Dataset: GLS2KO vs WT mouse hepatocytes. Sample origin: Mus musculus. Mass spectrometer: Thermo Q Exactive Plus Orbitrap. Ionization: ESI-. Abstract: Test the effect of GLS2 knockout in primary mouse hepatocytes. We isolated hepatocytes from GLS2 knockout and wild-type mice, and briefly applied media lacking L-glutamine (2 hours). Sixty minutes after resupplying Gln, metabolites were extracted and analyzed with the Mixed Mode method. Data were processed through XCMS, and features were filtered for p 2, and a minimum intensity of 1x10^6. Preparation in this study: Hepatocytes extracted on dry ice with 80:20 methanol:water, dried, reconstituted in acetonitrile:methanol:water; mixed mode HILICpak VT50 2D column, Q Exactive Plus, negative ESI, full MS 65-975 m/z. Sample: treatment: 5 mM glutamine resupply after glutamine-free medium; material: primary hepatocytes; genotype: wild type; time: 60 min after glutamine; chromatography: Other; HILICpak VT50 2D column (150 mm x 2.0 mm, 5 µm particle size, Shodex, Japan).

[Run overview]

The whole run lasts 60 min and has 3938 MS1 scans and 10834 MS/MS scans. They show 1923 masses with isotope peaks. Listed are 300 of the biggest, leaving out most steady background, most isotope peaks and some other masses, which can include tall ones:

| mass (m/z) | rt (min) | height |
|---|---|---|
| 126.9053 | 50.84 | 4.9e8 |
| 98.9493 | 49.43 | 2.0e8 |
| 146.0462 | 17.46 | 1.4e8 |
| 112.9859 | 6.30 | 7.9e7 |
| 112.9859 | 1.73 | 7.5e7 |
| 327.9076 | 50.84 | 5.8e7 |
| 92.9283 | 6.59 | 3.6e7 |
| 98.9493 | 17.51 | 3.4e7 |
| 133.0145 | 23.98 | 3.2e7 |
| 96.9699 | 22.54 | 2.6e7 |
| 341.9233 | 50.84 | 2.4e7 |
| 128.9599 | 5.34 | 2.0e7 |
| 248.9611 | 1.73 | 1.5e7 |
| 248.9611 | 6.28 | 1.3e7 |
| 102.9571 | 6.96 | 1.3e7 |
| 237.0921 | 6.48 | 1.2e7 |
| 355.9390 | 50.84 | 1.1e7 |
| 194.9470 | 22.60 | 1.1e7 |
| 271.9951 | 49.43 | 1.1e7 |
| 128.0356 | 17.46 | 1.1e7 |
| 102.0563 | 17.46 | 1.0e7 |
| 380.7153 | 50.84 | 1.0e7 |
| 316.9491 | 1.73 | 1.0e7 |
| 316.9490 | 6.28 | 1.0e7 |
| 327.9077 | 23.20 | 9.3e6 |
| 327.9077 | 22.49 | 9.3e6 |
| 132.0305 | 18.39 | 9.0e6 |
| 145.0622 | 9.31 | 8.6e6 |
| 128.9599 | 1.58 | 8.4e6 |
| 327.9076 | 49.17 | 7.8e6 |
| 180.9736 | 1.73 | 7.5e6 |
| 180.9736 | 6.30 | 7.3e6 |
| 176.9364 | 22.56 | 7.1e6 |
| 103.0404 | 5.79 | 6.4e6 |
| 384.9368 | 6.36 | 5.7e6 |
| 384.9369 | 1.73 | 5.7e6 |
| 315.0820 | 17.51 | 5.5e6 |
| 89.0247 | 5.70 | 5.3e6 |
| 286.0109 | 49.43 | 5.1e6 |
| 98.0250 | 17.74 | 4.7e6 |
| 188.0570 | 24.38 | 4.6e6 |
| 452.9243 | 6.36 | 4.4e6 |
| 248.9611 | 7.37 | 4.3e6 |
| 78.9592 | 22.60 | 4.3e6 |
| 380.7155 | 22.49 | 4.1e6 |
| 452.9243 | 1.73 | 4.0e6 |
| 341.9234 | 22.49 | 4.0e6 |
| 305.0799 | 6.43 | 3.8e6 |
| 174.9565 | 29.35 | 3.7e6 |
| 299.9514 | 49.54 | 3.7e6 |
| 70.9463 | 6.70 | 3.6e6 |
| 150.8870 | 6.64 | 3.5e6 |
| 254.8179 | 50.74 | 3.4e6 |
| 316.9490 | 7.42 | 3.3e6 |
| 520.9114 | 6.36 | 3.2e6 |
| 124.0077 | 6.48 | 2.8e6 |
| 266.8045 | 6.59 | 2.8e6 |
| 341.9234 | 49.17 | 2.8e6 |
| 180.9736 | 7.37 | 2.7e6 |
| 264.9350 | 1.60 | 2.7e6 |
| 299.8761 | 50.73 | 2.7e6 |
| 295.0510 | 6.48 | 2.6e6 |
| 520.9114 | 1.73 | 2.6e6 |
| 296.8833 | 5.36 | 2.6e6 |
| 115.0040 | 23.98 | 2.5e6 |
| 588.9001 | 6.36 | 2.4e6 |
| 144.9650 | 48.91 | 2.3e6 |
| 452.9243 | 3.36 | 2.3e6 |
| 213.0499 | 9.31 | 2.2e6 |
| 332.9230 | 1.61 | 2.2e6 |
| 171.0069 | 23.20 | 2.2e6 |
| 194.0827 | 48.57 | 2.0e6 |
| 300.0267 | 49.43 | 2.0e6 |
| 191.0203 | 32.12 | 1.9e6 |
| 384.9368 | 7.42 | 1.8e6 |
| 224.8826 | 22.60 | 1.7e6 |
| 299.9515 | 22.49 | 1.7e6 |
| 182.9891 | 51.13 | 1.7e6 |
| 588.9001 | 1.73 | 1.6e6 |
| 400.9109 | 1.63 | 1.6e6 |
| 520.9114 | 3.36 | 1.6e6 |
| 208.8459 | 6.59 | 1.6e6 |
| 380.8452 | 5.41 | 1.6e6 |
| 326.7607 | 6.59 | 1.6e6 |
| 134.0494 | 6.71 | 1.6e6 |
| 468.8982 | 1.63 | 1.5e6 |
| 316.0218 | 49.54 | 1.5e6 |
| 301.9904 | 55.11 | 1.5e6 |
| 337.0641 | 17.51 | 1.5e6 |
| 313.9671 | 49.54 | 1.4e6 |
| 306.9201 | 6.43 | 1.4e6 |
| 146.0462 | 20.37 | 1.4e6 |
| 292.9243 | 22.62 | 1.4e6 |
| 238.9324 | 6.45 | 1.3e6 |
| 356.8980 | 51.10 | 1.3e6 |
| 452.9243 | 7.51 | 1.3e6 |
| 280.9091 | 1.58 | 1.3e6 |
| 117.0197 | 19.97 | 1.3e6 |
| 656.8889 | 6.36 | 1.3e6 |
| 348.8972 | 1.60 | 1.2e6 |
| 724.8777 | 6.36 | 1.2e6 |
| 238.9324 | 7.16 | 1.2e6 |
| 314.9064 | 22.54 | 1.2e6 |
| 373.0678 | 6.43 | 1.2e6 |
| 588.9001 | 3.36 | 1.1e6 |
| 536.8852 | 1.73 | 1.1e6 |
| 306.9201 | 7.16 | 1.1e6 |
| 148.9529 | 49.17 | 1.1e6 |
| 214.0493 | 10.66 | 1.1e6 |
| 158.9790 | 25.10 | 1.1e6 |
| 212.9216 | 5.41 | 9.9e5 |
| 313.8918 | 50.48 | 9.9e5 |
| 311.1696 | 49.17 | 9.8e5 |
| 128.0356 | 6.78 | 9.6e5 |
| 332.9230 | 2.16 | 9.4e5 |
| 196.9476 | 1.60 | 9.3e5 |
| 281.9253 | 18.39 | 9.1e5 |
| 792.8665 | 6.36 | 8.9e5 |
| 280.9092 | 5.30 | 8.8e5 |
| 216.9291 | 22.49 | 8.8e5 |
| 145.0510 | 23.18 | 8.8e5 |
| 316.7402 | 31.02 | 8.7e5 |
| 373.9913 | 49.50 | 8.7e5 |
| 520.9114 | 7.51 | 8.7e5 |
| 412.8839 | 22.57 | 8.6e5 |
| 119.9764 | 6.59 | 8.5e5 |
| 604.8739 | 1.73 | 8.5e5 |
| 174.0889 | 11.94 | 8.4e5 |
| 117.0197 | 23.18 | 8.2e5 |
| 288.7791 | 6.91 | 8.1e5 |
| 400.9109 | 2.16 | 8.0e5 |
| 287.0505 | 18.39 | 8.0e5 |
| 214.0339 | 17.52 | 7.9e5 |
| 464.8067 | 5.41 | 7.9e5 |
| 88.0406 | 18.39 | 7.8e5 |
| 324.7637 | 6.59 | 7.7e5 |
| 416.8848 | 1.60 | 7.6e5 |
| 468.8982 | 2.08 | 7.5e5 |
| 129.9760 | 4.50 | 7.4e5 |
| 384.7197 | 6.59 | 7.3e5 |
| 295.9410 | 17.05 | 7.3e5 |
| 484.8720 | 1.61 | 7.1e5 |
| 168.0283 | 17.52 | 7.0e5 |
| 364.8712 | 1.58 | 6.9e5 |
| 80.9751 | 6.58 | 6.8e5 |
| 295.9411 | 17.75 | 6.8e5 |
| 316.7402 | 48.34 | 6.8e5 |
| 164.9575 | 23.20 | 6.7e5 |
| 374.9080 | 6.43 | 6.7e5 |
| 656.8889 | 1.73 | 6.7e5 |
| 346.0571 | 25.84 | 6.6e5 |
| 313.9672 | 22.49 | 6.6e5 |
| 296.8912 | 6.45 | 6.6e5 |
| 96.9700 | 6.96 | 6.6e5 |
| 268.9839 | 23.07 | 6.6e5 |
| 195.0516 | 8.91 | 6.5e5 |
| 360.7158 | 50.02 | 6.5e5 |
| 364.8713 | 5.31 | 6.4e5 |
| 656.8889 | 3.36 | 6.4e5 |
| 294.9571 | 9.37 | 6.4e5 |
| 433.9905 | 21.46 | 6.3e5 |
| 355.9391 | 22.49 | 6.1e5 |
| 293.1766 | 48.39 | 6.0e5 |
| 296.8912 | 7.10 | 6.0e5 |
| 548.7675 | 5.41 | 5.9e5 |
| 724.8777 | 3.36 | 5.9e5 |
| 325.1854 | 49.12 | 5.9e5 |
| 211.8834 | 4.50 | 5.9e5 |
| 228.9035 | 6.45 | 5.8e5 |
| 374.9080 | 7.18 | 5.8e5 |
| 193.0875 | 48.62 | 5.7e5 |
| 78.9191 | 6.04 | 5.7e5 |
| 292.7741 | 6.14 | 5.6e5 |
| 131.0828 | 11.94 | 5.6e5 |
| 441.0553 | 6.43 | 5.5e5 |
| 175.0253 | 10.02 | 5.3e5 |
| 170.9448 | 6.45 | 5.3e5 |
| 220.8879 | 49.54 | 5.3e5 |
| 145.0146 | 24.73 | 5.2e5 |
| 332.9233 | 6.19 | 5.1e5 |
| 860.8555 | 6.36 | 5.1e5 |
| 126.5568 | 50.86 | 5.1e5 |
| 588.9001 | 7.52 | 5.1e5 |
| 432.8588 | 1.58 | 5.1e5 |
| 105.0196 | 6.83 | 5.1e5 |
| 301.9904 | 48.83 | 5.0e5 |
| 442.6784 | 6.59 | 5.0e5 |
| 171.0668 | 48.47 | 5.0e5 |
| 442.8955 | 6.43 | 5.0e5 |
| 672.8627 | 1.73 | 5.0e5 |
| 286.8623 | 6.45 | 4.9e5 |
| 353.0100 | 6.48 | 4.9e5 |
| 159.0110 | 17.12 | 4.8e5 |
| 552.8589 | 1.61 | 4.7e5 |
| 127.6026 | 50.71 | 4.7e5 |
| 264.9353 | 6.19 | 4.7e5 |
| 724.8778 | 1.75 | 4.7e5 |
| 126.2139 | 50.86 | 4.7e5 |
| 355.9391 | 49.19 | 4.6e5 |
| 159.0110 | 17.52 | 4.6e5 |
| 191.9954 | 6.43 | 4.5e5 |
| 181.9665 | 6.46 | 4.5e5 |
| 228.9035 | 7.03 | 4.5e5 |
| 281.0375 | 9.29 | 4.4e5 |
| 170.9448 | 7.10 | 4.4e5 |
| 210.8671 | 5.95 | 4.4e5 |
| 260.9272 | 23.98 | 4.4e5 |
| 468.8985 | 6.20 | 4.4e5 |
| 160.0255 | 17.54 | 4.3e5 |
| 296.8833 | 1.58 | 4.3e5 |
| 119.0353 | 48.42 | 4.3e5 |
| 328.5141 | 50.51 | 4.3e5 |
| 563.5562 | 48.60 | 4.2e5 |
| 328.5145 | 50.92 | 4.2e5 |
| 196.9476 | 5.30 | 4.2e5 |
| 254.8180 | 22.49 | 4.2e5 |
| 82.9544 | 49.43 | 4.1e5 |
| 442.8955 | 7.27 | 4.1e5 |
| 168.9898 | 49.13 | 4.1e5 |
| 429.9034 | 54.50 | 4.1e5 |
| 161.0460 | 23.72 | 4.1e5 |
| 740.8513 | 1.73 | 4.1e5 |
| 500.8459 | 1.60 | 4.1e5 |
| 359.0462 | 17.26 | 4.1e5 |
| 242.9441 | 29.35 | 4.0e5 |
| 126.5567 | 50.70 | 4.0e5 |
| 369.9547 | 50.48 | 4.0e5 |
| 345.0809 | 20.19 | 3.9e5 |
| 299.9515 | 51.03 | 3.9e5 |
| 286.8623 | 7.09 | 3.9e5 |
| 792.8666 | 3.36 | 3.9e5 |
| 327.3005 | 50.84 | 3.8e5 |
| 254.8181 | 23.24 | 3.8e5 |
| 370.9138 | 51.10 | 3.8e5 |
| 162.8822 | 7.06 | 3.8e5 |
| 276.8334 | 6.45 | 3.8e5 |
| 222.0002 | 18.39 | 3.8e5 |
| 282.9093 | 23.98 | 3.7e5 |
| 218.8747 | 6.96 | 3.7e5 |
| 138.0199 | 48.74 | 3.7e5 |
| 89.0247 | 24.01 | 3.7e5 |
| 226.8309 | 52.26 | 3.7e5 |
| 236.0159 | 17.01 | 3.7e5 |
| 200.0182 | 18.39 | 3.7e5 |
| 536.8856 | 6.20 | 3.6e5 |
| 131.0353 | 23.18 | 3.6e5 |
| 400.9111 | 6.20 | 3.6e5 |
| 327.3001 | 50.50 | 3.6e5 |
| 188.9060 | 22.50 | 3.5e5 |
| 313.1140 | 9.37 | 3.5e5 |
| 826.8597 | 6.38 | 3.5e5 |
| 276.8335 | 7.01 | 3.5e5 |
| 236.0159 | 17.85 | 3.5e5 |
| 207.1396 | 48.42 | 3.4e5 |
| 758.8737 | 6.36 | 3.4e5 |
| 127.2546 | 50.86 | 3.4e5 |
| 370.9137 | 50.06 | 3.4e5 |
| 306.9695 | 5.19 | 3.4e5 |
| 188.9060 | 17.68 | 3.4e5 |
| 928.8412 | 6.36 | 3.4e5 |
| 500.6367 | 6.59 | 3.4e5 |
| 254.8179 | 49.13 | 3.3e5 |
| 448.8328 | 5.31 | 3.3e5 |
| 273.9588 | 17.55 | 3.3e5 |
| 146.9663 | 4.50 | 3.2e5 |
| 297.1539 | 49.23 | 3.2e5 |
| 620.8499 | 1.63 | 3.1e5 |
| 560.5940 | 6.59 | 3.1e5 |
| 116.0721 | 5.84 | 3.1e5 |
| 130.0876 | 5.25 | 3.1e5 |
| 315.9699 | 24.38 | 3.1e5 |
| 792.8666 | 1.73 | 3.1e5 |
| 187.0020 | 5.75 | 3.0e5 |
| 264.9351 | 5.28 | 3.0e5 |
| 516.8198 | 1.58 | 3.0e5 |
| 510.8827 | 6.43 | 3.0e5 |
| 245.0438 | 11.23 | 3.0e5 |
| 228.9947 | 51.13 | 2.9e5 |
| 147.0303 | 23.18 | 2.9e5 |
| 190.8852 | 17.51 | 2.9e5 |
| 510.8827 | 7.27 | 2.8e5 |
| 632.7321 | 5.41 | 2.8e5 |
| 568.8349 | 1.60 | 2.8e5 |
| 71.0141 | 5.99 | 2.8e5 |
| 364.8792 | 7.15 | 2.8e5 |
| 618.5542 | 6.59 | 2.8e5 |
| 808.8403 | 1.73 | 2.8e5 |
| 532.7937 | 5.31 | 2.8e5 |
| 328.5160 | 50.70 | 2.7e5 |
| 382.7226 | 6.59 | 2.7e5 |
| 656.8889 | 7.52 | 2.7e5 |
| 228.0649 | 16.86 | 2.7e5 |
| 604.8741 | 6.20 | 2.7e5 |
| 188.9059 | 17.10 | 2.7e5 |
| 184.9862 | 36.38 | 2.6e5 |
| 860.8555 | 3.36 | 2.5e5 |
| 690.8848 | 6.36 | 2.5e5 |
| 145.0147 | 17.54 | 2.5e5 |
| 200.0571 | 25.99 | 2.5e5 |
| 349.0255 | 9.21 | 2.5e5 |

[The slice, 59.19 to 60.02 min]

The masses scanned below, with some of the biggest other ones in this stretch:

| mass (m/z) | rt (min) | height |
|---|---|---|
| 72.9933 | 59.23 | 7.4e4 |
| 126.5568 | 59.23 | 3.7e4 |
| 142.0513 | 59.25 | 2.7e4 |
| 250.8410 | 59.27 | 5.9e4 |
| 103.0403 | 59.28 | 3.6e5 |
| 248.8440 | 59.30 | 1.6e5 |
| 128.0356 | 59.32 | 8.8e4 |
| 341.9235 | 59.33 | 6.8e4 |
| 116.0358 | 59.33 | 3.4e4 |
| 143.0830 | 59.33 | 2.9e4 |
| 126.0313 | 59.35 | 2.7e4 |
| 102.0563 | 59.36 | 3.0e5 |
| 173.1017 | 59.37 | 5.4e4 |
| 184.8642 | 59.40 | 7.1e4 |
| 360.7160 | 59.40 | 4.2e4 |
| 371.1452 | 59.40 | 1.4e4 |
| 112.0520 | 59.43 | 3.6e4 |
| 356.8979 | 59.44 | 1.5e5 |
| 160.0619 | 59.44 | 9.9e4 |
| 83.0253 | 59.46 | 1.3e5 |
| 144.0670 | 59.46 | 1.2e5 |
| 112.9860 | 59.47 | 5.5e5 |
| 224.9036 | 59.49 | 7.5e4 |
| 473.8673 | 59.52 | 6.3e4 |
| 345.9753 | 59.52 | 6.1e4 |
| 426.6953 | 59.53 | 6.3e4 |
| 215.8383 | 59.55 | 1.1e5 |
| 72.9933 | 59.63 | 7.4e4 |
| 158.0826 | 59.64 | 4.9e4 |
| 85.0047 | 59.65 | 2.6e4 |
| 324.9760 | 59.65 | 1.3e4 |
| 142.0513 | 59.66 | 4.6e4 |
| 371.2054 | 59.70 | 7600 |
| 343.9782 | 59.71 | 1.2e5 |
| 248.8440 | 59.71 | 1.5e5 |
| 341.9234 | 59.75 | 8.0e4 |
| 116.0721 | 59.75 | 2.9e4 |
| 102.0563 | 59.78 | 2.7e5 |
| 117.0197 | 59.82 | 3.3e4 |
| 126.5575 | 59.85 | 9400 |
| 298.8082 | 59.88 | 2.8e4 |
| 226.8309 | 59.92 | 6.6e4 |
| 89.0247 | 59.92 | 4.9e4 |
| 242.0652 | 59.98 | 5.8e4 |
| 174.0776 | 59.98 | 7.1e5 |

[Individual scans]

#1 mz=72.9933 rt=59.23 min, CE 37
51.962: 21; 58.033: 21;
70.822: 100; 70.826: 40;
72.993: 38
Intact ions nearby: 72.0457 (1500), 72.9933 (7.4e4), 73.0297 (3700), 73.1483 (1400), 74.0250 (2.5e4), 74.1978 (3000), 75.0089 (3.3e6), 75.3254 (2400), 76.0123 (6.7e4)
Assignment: Best ion formula, uncertain: C2HO3-. Possibly formed in the source. Much of the strong signal is not assigned to this ion.

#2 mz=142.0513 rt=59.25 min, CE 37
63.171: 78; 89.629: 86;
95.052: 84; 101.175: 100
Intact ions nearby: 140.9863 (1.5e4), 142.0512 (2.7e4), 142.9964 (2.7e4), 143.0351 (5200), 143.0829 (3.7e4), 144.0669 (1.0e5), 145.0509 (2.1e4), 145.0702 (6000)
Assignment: Best ion formula, uncertain: C6H8NO3-. This ion alone may not settle the call. Much of the strong signal is not assigned to this ion.

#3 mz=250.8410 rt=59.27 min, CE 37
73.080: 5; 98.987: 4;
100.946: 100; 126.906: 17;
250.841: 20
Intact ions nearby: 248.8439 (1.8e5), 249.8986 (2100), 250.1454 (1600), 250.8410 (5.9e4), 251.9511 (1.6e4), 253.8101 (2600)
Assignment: Reads as inorganic or metal-containing ion.

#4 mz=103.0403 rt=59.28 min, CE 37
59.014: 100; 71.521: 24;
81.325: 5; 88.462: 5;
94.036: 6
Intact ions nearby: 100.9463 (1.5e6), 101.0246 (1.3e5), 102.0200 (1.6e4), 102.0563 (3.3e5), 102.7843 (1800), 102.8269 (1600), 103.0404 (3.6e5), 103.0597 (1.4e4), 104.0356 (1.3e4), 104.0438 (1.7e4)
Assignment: Ion formula C4H7O3-; adduct and structure open. A better scan would help confirm this.
Assigned peaks: 59.014 C2H3O2-

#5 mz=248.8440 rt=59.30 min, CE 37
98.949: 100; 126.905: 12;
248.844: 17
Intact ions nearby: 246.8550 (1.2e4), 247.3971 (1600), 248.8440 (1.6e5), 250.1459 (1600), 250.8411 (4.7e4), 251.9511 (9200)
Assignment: Reads as inorganic or metal-containing ion.

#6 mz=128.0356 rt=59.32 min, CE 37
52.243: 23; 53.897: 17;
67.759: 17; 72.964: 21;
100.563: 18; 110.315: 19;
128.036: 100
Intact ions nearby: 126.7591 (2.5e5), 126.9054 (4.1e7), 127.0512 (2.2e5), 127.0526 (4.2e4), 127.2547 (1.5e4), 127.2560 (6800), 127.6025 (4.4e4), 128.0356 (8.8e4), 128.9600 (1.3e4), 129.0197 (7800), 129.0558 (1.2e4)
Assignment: Best ion formula, uncertain: C5H6NO3-. This ion alone may not settle the call. Much of the strong signal is not assigned to this ion.

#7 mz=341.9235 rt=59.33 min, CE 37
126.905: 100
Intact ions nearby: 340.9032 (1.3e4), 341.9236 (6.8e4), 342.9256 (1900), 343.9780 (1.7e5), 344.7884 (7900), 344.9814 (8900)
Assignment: Reads as inorganic or metal-containing ion.

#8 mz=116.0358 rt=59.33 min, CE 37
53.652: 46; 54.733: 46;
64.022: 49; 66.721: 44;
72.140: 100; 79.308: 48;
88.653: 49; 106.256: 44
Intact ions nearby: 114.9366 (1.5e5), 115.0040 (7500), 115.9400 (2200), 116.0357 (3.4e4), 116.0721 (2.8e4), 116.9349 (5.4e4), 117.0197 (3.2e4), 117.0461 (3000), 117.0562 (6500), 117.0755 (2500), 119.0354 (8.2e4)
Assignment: Best ion formula, uncertain: C4H6NO3-. A better scan would help confirm this. Much of the strong signal is not assigned to this ion.

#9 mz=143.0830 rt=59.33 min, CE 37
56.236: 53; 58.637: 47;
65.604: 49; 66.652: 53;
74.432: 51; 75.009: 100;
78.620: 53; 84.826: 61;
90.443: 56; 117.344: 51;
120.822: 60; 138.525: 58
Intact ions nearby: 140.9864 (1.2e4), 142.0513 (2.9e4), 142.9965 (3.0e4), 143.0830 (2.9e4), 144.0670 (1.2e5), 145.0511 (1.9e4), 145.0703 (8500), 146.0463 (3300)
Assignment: Best ion formula, uncertain: C6H11N2O2-. A better scan would help confirm this. Much of the strong signal is not assigned to this ion. The spectrum may be mixed.

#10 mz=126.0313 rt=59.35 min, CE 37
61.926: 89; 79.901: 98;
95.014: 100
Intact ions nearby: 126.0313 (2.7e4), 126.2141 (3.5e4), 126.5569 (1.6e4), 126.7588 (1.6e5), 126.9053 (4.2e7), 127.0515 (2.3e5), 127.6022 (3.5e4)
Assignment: Best ion formula, uncertain: C4H4N3O2-. Much of the strong signal is not assigned to this ion. The spectrum may be mixed.

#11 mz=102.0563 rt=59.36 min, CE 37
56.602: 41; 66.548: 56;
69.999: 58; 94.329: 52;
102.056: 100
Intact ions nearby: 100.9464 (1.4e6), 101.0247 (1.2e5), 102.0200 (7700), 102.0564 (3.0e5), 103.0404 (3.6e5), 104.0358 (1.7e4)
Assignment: Best ion formula, uncertain: C4H8NO2-. A better scan would help confirm this. Much of the strong signal is not assigned to this ion.

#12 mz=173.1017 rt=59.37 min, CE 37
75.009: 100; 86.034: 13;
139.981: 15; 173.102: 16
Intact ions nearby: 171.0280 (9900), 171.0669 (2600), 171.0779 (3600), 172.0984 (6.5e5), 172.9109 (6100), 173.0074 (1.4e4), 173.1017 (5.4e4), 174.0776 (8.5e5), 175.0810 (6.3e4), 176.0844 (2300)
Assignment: Likely formula C8H15NO3 ([M-H]-, ion C8H14NO3-). What was isolated is the M+1 isotope of that ion.

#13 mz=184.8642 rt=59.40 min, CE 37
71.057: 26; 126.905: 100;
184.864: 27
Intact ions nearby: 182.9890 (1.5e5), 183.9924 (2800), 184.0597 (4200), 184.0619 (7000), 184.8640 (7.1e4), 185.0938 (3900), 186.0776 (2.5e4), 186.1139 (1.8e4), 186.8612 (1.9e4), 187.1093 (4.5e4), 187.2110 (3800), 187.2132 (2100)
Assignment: Reads as inorganic or metal-containing ion.

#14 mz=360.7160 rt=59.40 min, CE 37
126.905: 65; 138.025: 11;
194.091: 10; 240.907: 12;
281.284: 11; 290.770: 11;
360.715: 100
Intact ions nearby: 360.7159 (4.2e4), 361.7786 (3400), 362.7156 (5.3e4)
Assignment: Reads as inorganic or metal-containing ion.

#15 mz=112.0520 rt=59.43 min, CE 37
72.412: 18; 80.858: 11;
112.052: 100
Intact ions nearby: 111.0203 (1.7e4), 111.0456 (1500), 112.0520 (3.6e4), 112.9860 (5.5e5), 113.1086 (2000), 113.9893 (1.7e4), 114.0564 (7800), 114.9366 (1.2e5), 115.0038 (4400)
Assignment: Best ion formula, uncertain: C4H6N3O-. A better scan would help confirm this.

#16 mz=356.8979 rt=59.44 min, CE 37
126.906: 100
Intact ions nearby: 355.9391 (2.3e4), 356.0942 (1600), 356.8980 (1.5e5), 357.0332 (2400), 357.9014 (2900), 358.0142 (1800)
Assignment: Reads as inorganic or metal-containing ion.

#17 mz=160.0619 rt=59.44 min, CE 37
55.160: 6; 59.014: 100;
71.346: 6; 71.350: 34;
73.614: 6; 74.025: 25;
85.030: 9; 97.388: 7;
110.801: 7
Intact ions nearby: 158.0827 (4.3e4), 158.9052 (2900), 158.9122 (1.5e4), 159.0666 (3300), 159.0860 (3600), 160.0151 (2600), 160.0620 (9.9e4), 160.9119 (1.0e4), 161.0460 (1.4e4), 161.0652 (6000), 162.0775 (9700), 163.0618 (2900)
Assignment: Ion formula C6H10NO4-; adduct and structure open.
Assigned peaks: 59.014 C2H3O2-; 74.025 C2H4NO2-; 85.030 C4H5O2-

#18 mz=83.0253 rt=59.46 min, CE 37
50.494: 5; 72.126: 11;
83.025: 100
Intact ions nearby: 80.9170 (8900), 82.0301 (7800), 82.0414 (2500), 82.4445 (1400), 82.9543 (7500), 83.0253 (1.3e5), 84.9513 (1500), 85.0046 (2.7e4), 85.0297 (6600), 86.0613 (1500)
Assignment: Best ion formula, uncertain: C3H3N2O-. A better scan would help confirm this.

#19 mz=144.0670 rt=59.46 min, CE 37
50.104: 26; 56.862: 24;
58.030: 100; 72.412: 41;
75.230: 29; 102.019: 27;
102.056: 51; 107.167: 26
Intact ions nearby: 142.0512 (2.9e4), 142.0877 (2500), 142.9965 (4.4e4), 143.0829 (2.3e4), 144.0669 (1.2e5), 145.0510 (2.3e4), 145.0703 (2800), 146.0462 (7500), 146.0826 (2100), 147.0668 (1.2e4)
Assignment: [M-H]- of C6H11NO3; a weak lead is 4-acetamidobutanoate, CC(=O)NCCCC(=O)O or something close to it.
Assigned peaks: 58.030 C2H4NO-; 102.019 C3H4NO3-; 102.056 C4H8NO2-
Possible structures for C6H11NO3 [M-H]- (probability): 4-acetamidobutanoate, CC(=O)NCCCC(=O)O: 0.43; 2-acetamidobutanoic acid, CCC(NC(C)=O)C(=O)O: 0.19; none of these: 0.38

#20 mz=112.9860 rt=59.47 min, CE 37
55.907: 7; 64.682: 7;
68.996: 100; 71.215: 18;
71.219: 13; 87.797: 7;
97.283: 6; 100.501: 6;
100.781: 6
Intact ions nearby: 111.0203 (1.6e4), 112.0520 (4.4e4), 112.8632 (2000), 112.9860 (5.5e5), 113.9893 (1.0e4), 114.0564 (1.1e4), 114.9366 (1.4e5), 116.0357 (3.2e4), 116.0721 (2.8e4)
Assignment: [M-H]- of C2HF3O2, probably Trifluoroacetic acid, O=C(O)C(F)(F)F. A better scan would help confirm this.
Assigned peaks: 68.996 CF3-
Possible structures for C2HF3O2 [M-H]- (probability): Trifluoroacetic acid, O=C(O)C(F)(F)F: 0.76; none of these: 0.24

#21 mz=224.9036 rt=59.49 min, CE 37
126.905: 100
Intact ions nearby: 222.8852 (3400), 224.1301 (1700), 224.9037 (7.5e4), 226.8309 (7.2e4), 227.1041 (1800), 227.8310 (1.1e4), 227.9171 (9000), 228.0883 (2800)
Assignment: Reads as inorganic or metal-containing ion.

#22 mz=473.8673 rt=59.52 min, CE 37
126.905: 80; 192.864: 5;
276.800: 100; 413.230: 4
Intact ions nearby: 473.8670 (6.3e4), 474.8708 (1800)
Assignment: Reads as inorganic or metal-containing ion.

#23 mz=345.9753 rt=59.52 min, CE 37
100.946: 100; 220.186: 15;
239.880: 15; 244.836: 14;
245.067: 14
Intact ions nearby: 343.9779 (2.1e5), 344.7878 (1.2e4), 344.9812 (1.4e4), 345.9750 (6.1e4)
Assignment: Reads as inorganic or metal-containing ion.

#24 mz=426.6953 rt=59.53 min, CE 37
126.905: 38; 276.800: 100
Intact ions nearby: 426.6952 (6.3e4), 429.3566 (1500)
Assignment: Reads as inorganic or metal-containing ion.

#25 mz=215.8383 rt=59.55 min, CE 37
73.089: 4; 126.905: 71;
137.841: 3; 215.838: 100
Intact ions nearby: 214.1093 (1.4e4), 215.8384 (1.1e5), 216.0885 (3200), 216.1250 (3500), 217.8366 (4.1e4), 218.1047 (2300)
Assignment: Reads as inorganic or metal-containing ion.

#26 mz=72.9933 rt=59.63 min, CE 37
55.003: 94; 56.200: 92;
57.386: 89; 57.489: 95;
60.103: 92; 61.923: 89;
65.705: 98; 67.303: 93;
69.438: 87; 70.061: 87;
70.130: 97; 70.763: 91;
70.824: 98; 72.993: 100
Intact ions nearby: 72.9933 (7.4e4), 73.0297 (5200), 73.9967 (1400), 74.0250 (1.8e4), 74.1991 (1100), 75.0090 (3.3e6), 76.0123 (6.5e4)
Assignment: Ion formula C2HO3-; adduct and structure open. Much of the strong signal is not assigned to this ion.

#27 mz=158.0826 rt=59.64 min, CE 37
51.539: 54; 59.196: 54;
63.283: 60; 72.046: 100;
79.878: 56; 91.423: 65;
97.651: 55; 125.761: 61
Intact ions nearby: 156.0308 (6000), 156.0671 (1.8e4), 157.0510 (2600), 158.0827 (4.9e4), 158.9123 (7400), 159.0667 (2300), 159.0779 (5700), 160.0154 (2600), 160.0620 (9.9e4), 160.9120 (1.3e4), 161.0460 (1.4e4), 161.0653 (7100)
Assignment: Ion formula C7H12NO3-; adduct and structure open. A better scan would help confirm this. Much of the strong signal is not assigned to this ion.

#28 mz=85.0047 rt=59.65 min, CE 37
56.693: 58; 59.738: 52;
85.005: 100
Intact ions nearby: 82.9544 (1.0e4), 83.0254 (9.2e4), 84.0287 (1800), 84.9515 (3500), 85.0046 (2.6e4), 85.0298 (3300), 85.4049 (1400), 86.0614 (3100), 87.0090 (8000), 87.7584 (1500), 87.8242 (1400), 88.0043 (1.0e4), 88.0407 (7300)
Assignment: Ion formula C2HN2O2-; adduct and structure open. A better scan would help confirm this. Much of the strong signal is not assigned to this ion.

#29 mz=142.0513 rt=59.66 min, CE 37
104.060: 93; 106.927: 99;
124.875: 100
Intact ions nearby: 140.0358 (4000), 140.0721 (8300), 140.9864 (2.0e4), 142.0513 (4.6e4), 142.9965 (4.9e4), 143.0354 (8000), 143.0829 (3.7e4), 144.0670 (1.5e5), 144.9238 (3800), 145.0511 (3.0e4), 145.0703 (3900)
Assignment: Best ion formula, uncertain: C6H8NO3-. Much of the strong signal is not assigned to this ion.

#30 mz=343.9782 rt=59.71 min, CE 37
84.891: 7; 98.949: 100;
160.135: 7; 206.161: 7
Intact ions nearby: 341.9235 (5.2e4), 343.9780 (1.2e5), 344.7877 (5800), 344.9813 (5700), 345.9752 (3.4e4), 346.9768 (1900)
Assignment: Reads as inorganic or metal-containing ion.

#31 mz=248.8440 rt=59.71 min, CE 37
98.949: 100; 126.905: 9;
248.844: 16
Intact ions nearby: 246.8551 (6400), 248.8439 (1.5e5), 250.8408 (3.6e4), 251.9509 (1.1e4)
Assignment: Reads as inorganic or metal-containing ion.

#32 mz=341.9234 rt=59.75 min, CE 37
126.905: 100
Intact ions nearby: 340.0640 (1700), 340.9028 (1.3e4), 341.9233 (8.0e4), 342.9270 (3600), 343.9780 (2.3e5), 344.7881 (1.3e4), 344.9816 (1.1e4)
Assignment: Reads as inorganic or metal-containing ion.

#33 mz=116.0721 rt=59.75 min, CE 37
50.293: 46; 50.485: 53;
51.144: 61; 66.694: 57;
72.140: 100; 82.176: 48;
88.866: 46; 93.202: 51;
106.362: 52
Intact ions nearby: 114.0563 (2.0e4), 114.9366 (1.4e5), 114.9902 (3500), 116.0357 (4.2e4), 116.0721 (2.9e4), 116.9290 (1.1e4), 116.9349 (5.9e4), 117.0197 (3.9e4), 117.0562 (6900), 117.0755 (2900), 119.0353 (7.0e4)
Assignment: Ion formula C5H10NO2-; adduct and structure open. A better scan would help confirm this. Much of the strong signal is not assigned to this ion. The spectrum may be mixed.

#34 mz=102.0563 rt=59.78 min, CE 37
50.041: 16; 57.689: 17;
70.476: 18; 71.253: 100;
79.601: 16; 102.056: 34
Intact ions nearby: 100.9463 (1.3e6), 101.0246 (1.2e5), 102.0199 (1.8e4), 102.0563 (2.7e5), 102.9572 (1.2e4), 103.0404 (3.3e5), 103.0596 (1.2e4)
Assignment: Best ion formula, uncertain: C4H8NO2-. Possibly formed in the source. Much of the strong signal is not assigned to this ion.

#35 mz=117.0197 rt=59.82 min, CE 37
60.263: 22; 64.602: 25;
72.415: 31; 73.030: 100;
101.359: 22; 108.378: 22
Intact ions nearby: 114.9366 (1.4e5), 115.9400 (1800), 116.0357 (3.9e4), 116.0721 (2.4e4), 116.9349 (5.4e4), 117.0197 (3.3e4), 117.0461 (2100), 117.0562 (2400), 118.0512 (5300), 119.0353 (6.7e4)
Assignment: Ion formula C4H5O4-; adduct and structure open. A better scan would help confirm this. The spectrum may be mixed.

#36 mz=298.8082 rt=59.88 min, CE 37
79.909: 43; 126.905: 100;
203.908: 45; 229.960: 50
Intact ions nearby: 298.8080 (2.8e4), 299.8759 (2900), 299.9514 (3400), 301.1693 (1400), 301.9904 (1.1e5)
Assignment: Reads as inorganic or metal-containing ion.

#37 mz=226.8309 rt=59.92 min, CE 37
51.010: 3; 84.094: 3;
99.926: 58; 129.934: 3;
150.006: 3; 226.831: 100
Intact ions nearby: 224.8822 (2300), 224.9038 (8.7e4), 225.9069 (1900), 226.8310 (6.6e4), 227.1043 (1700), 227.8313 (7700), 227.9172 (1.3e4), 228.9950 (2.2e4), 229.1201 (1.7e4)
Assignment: Reads as inorganic or metal-containing ion.

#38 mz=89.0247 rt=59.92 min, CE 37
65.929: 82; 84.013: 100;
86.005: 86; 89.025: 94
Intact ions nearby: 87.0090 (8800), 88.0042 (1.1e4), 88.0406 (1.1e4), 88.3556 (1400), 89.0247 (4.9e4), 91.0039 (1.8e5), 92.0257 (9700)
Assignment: Ion formula C3H5O3-; adduct and structure open. Much of the strong signal is not assigned to this ion.

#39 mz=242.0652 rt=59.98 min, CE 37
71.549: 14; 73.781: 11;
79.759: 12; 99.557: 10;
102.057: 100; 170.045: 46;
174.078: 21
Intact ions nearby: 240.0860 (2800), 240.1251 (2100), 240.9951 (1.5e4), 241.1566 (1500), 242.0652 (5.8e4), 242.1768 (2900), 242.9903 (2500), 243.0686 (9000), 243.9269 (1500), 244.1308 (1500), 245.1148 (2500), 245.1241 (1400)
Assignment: Likely formula C7H13NO4 ([M-H+HCOONa]-, ion C8H13NNaO6-). This ion alone may not settle the call.
Assigned peaks: 102.057 C4H8NO2-; 170.045 C5H9NNaO4-; 174.078 C7H12NO4-

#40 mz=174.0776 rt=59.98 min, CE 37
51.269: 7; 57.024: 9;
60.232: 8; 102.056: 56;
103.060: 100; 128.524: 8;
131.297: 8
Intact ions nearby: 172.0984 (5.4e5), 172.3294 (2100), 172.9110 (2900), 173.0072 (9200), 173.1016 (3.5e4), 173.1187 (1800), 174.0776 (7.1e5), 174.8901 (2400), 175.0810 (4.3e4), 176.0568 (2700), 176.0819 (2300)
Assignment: Likely formula C7H13NO4 ([M-H]-, ion C7H12NO4-). Much of the strong signal is not assigned to this ion.

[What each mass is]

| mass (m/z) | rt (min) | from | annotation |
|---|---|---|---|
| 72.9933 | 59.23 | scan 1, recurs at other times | tentatively C2HO3- (the spectrum may be mixed) (perhaps background, or a peak's tail) |
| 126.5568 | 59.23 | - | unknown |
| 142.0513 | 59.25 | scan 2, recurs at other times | tentatively C6H8NO3- (the spectrum may be mixed) (perhaps background, or a peak's tail) |
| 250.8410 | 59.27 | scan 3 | probably an inorganic or metal-containing ion |
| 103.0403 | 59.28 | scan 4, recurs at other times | probably C4H7O3- (perhaps background, or a peak's tail) |
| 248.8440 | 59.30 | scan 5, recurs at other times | probably an inorganic or metal-containing ion (perhaps background, or a peak's tail) |
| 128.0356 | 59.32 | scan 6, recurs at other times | tentatively C5H6NO3- (the spectrum may be mixed) (perhaps background, or a peak's tail) |
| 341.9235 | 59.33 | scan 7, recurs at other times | probably an inorganic or metal-containing ion (perhaps background, or a peak's tail) |
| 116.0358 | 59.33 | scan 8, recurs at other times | tentatively C4H6NO3- (the spectrum may be mixed) (perhaps background, or a peak's tail) |
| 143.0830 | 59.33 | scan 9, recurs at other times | tentatively C6H11N2O2- (the spectrum may be mixed) (perhaps background, or a peak's tail) |
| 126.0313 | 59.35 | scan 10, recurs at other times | tentatively C4H4N3O2- (the spectrum may be mixed) (perhaps background, or a peak's tail) |
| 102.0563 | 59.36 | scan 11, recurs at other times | tentatively C4H8NO2- (the spectrum may be mixed) (perhaps background, or a peak's tail) |
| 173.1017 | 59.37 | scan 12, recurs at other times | perhaps an isotope peak of C8H14NO3- (perhaps background, or a peak's tail) |
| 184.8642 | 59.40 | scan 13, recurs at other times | probably an inorganic or metal-containing ion (perhaps background, or a peak's tail) |
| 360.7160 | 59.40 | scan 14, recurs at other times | probably an inorganic or metal-containing ion (perhaps background, or a peak's tail) |
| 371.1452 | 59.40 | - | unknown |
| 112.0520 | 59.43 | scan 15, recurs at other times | tentatively C4H6N3O- (perhaps background, or a peak's tail) |
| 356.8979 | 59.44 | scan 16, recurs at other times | probably an inorganic or metal-containing ion (perhaps background, or a peak's tail) |
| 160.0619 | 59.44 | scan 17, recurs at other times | C6H10NO4- (perhaps background, or a peak's tail) |
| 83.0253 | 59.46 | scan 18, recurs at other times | tentatively C3H3N2O- (perhaps background, or a peak's tail) |
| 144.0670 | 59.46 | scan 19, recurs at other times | tentatively 4-acetamidobutanoate or an isomer, C6H11NO3 [M-H]- (perhaps background, or a peak's tail) |
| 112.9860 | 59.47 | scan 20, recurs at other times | likely Trifluoroacetic acid, C2HF3O2 [M-H]-, usually a lab contaminant (perhaps background, or a peak's tail) |
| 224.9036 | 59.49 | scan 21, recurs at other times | probably an inorganic or metal-containing ion (perhaps background, or a peak's tail) |
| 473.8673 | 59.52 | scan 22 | probably an inorganic or metal-containing ion |
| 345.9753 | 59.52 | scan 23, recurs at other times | probably an inorganic or metal-containing ion (perhaps background, or a peak's tail) |
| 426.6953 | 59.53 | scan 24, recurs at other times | probably an inorganic or metal-containing ion (perhaps background, or a peak's tail) |
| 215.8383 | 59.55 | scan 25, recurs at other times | probably an inorganic or metal-containing ion (perhaps background, or a peak's tail) |
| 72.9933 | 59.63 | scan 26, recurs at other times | probably C2HO3- (the spectrum may be mixed) (perhaps background, or a peak's tail) |
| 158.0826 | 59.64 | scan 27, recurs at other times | probably C7H12NO3- (the spectrum may be mixed) (perhaps background, or a peak's tail) |
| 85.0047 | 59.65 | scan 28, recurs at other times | probably C2HN2O2- (the spectrum may be mixed) (perhaps background, or a peak's tail) |
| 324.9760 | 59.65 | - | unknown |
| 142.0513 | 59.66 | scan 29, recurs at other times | tentatively C6H8NO3- (the spectrum may be mixed) (perhaps background, or a peak's tail) |
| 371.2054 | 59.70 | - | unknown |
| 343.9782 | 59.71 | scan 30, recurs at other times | probably an inorganic or metal-containing ion (perhaps background, or a peak's tail) |
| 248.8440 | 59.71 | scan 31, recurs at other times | probably an inorganic or metal-containing ion (perhaps background, or a peak's tail) |
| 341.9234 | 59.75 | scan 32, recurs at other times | probably an inorganic or metal-containing ion (perhaps background, or a peak's tail) |
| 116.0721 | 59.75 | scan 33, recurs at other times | probably C5H10NO2- (the spectrum may be mixed) (perhaps background, or a peak's tail) |
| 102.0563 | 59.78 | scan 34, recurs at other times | tentatively C4H8NO2- (the spectrum may be mixed) (perhaps background, or a peak's tail) |
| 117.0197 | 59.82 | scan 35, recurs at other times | probably C4H5O4- (the spectrum may be mixed) (perhaps background, or a peak's tail) |
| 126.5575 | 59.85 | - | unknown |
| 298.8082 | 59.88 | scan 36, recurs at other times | probably an inorganic or metal-containing ion (perhaps background, or a peak's tail) |
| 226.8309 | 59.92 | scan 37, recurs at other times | probably an inorganic or metal-containing ion (perhaps background, or a peak's tail) |
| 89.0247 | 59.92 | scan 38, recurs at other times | probably C3H5O3- (the spectrum may be mixed) (perhaps background, or a peak's tail) |
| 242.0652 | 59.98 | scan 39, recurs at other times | probably C7H13NO4 [M-H+HCOONa]- (perhaps background, or a peak's tail) |
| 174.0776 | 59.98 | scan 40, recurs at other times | probably C7H13NO4 [M-H]- (the spectrum may be mixed) (perhaps background, or a peak's tail) |